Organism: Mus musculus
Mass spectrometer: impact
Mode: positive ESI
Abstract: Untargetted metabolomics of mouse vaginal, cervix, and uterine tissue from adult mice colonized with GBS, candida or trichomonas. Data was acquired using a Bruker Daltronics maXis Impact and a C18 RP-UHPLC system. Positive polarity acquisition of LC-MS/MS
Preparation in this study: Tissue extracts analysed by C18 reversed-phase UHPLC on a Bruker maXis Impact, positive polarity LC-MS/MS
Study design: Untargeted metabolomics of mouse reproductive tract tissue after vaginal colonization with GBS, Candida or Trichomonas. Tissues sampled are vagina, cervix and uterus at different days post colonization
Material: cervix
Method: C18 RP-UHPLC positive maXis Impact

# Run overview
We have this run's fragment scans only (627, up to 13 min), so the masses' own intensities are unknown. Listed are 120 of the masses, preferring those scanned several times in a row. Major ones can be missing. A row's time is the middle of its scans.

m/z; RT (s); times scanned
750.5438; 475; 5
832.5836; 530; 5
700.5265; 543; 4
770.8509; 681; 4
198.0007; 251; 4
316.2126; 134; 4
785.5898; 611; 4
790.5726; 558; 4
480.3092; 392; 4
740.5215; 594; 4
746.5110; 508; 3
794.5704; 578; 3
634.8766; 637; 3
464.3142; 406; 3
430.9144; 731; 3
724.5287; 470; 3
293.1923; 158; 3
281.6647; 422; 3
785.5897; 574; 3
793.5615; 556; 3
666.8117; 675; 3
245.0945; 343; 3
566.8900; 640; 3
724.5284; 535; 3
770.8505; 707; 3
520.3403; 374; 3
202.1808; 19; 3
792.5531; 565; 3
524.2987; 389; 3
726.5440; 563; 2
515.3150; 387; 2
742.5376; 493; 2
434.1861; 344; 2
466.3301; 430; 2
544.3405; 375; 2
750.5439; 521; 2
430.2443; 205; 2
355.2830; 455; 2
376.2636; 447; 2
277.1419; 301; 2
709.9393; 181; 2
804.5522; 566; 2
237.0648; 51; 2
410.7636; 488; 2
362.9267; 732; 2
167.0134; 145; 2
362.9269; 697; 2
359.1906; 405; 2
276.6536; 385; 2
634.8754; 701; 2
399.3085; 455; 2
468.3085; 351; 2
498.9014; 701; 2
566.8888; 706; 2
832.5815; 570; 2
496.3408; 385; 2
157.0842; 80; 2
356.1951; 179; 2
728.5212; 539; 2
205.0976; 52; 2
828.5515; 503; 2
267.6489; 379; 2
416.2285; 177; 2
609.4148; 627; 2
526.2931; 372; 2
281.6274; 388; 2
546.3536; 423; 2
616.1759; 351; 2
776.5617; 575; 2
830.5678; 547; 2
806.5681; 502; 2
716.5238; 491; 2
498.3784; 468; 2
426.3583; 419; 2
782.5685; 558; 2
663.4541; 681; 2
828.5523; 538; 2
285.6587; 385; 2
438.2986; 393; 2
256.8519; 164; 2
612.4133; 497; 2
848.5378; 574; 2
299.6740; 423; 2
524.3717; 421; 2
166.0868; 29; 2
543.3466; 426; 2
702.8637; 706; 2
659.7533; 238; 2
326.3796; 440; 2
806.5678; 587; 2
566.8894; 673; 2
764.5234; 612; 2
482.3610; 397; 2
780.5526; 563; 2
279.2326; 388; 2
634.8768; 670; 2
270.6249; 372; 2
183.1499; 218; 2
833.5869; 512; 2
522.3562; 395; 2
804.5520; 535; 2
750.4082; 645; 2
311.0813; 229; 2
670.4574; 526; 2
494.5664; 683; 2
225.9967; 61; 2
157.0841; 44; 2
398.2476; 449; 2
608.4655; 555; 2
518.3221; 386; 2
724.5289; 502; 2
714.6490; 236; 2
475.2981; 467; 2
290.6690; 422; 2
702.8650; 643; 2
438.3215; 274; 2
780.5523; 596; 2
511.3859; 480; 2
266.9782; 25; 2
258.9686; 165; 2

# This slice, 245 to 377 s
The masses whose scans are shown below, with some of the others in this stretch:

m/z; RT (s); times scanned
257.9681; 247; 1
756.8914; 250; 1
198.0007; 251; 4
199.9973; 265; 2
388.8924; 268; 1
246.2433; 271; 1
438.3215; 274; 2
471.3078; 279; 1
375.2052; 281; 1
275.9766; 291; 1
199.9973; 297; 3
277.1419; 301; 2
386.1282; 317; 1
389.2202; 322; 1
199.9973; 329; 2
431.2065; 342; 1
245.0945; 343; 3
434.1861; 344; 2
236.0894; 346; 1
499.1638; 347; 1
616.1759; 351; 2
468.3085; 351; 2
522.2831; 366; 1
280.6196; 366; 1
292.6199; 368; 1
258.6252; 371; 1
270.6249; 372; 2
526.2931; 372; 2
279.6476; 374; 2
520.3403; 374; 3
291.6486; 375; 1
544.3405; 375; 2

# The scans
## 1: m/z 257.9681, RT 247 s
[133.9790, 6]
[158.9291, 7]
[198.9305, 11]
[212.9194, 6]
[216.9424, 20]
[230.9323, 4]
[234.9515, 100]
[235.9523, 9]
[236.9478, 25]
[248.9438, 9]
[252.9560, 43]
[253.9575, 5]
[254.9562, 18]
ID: Reads as inorganic or metal-containing ion.

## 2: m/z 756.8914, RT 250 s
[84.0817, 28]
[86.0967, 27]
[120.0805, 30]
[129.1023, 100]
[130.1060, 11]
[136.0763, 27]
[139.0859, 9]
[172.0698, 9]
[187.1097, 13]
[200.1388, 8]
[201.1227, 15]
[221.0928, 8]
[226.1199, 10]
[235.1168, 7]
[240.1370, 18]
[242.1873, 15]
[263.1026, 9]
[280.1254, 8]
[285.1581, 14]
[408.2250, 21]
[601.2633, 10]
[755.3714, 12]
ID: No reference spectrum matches. No confident formula. Low-mass fragments fit 136.0763 C8H10NO+, 129.1023 C6H13N2O+, 86.0967 C5H12N+.

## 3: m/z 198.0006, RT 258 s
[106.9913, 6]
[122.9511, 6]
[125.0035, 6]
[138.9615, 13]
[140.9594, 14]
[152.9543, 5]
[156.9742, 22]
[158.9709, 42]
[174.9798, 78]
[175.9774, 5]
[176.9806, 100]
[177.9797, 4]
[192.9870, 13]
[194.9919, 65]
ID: Reads as inorganic or metal-containing ion.

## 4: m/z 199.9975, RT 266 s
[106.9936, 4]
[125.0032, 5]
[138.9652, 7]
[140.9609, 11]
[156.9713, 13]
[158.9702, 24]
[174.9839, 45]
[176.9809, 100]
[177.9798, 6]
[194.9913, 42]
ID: Reads as inorganic or metal-containing ion.

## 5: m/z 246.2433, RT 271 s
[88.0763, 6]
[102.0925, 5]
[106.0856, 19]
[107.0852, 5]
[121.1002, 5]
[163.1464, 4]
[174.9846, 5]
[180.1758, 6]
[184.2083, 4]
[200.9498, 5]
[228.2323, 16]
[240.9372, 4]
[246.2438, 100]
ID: Likely formula C14H31NO2 ([M+H]+, ion C14H32NO2+).
Peak assignments: 88.0763 C4H10NO+; 102.0925 C5H12NO+; 106.0856 C4H12NO2+; 107.0852 C8H11+; 180.1758 C12H22N+; 228.2323 C14H30NO+ (H2O lost); 246.2438 precursor
Ranked candidates: 2-[decyl(2-hydroxyethyl)amino]ethanol, CCCCCCCCCCN(CCO)CCO as [M+H]+ (0.10); Myristic acid, CCCCCCCCCCCCCC(=O)O as [M+NH4]+ (0.07); something else (0.83)

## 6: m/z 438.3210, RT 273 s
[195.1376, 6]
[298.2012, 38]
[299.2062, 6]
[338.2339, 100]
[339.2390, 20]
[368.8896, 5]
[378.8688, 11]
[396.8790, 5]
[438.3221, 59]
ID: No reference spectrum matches. Ranked ion formulas (unconfirmed): C25H44NO5+ 0.33.

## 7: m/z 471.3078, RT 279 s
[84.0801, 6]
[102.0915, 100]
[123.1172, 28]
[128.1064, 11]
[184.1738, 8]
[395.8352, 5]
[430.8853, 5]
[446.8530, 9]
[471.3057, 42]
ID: Best ion formula, uncertain: C24H43N2O7+. This scan alone may not settle the call.
Peak assignments: 84.0801 C5H10N+; 102.0915 C5H12NO+; 123.1172 C9H15+; 128.1064 C7H14NO+; 471.3057 precursor

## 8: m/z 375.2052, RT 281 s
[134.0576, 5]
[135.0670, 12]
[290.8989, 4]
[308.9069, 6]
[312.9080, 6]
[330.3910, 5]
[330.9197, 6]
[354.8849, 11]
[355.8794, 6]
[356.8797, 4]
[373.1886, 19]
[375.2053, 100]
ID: Composition C22H28N2NaO2+; not identified further. This ion alone may not settle the call.

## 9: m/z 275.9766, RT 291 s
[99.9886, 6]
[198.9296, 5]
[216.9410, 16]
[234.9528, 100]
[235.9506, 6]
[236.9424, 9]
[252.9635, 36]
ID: Reads as inorganic or metal-containing ion.

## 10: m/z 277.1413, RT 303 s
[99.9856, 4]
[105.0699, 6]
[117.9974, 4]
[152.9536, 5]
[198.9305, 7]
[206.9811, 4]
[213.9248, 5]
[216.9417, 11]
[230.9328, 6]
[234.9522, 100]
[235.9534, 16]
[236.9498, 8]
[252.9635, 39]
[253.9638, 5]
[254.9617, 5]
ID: Reads as inorganic or metal-containing ion.

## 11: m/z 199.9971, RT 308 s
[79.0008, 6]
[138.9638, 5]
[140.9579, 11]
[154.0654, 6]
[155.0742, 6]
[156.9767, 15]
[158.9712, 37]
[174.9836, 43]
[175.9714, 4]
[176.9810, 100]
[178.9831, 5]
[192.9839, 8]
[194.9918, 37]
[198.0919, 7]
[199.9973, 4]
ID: Reads as inorganic or metal-containing ion.

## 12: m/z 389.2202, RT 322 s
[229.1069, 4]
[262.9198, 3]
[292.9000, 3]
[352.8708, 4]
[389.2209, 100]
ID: Best ion formula, uncertain: C23H30N2NaO2+. This scan alone may not settle the call.

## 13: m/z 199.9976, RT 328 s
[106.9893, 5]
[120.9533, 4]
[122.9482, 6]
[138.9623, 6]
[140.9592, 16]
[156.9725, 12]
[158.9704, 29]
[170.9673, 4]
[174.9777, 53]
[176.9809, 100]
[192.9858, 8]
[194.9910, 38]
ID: Reads as inorganic or metal-containing ion.

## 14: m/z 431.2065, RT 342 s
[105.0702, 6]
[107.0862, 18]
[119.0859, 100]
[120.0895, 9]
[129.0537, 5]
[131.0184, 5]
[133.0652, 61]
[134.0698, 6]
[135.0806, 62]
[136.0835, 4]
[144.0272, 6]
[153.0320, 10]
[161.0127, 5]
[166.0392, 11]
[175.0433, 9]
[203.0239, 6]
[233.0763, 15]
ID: Likely formula C24H30O7 ([M+H]+, ion C24H31O7+).
Peak assignments: 105.0702 C8H9+; 107.0862 C8H11+; 119.0859 C9H11+; 133.0652 C9H9O+; 135.0806 C9H11O+

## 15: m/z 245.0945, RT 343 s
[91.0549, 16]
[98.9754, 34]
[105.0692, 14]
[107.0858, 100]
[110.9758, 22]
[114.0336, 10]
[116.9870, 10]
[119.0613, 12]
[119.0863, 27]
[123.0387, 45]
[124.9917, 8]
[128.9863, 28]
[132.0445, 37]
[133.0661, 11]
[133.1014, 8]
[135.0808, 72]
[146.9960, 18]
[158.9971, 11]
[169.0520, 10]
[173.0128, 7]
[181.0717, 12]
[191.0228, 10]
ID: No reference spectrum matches. No confident formula. Low-mass fragments fit 135.0808 C9H11O+, 133.1014 C10H13+, 119.0863 C9H11+, 107.0858 C8H11+, 91.0549 C7H7+.

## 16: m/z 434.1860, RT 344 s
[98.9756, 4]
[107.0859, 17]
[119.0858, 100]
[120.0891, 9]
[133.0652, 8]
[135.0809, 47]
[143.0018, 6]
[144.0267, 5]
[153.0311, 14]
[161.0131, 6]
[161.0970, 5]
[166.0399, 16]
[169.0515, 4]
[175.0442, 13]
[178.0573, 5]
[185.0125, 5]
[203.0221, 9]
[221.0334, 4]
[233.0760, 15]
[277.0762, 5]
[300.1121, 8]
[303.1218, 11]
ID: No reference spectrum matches. No confident formula. Low-mass fragments fit 135.0809 C9H11O+, 119.0858 C9H11+, 107.0859 C8H11+.

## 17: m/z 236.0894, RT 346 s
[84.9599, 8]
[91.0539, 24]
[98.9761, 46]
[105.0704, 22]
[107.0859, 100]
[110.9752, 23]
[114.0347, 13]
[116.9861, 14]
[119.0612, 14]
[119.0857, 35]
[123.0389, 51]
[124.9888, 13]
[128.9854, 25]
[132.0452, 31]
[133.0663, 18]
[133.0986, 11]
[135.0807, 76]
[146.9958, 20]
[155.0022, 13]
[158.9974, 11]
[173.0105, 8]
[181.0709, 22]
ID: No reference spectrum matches. No confident formula. Low-mass fragments fit 135.0807 C9H11O+, 107.0859 C8H11+, 105.0704 C8H9+.

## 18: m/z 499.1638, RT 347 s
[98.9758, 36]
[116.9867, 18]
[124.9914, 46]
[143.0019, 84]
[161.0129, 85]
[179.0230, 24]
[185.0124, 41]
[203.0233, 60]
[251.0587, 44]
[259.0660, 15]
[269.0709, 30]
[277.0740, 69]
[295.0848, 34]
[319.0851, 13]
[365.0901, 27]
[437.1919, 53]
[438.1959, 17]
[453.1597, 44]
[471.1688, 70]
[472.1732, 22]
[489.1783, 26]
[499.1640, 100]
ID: Reads as metal adduct ion.

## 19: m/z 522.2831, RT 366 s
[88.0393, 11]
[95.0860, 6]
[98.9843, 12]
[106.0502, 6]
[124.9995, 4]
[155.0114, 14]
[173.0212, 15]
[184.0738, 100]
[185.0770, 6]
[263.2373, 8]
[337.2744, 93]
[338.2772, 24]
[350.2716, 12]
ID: Tentatively the lipid LPS 18:2 (C24H44NO9P, [M+H]+).
Peak assignments: 88.0393 C3H6NO2+; 95.0860 C7H11+; 98.9843 H4O4P+; 106.0502 C3H8NO3+; 124.9995 C2H6O4P+; 155.0114 C3H8O5P+; 173.0212 C3H10O6P+; 184.0738 C5H15NO4P+; 263.2373 C18H31O+; 337.2744 C21H37O3+

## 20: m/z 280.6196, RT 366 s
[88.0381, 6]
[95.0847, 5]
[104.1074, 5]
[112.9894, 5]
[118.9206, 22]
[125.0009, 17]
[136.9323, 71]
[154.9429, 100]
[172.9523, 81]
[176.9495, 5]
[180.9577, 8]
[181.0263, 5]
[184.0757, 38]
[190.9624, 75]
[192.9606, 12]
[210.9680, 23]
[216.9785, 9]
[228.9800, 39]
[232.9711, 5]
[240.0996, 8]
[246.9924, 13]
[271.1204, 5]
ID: Reads as inorganic or metal-containing ion.

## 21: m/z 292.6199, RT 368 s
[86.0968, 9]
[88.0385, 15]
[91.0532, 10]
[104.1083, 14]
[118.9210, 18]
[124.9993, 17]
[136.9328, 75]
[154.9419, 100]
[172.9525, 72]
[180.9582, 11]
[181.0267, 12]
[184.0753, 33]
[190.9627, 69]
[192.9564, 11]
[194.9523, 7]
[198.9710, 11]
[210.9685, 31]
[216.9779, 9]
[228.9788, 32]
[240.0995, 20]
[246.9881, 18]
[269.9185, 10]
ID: Reads as inorganic or metal-containing ion.

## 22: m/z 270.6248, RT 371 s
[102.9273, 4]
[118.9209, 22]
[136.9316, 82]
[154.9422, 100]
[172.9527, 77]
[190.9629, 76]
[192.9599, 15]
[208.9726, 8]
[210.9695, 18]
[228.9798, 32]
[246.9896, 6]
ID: Reads as inorganic or metal-containing ion.

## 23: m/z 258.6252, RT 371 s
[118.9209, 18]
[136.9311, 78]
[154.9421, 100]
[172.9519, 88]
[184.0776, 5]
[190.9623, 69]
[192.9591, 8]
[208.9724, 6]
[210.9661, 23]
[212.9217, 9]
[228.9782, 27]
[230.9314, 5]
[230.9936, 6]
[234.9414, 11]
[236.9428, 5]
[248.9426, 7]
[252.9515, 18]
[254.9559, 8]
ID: Reads as inorganic or metal-containing ion.

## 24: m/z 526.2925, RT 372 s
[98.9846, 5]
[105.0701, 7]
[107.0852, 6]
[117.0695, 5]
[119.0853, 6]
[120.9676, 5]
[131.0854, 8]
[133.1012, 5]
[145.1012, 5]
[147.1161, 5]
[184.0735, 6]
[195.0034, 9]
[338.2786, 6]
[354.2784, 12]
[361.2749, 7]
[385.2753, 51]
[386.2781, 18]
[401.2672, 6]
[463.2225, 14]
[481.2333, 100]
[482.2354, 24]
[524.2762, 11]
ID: Composition C27H45NO7P+; not identified further. This scan alone may not settle the call.

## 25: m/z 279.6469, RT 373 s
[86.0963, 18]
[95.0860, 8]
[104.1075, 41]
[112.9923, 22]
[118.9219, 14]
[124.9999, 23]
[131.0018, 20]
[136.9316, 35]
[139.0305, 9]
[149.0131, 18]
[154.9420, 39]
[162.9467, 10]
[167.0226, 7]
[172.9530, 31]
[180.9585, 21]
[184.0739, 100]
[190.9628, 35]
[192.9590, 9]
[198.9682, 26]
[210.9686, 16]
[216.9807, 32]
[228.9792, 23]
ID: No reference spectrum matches. No confident formula.

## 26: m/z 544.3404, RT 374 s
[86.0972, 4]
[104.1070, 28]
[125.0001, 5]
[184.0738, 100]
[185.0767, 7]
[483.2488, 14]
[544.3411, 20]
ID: Likely the lipid LPC 20:4 (C28H50NO7P, [M+H]+).
Peak assignments: 86.0972 C5H12N+; 104.1070 C5H14NO+; 125.0001 C2H6O4P+; 184.0738 C5H15NO4P+; 544.3411 precursor

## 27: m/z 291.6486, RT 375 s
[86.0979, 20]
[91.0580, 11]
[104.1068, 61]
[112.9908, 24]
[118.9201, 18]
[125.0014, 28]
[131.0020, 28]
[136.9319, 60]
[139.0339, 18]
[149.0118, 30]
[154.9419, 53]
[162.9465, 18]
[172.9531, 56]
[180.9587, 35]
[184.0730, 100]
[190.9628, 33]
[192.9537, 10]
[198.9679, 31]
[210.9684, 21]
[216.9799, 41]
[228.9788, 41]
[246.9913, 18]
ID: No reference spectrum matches. No confident formula.

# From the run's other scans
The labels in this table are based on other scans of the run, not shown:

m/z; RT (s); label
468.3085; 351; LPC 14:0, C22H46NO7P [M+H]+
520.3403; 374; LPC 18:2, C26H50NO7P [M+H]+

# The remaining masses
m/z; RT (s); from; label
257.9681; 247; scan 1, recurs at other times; probably an inorganic or metal-containing ion (perhaps background, or a peak's tail)
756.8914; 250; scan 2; unknown
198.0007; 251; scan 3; probably an inorganic or metal-containing ion
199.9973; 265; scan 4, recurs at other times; probably an inorganic or metal-containing ion (perhaps background, or a peak's tail)
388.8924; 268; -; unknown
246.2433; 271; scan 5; probably C14H31NO2 [M+H]+
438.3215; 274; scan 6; unknown
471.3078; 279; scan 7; tentatively C24H43N2O7+
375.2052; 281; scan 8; probably C22H28N2NaO2+
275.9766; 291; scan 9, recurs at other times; probably an inorganic or metal-containing ion (perhaps background, or a peak's tail)
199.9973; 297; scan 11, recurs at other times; probably an inorganic or metal-containing ion (perhaps background, or a peak's tail)
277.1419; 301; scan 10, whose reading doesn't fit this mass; unknown
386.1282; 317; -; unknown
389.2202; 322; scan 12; tentatively C23H30N2NaO2+
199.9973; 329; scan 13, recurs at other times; probably an inorganic or metal-containing ion (perhaps background, or a peak's tail)
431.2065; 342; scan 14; probably C24H30O7 [M+H]+
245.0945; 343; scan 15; unknown
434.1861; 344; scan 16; unknown
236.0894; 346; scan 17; unknown
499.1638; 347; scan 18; probably a metal adduct ion
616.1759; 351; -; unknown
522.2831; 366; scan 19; tentatively LPS 18:2, C24H44NO9P [M+H]+
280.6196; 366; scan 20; probably an inorganic or metal-containing ion
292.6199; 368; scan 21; probably an inorganic or metal-containing ion
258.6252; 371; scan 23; probably an inorganic or metal-containing ion
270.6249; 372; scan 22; probably an inorganic or metal-containing ion
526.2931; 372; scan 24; probably C27H45NO7P+
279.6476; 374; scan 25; unknown
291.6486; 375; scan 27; unknown
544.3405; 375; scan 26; likely LPC 20:4, C28H50NO7P [M+H]+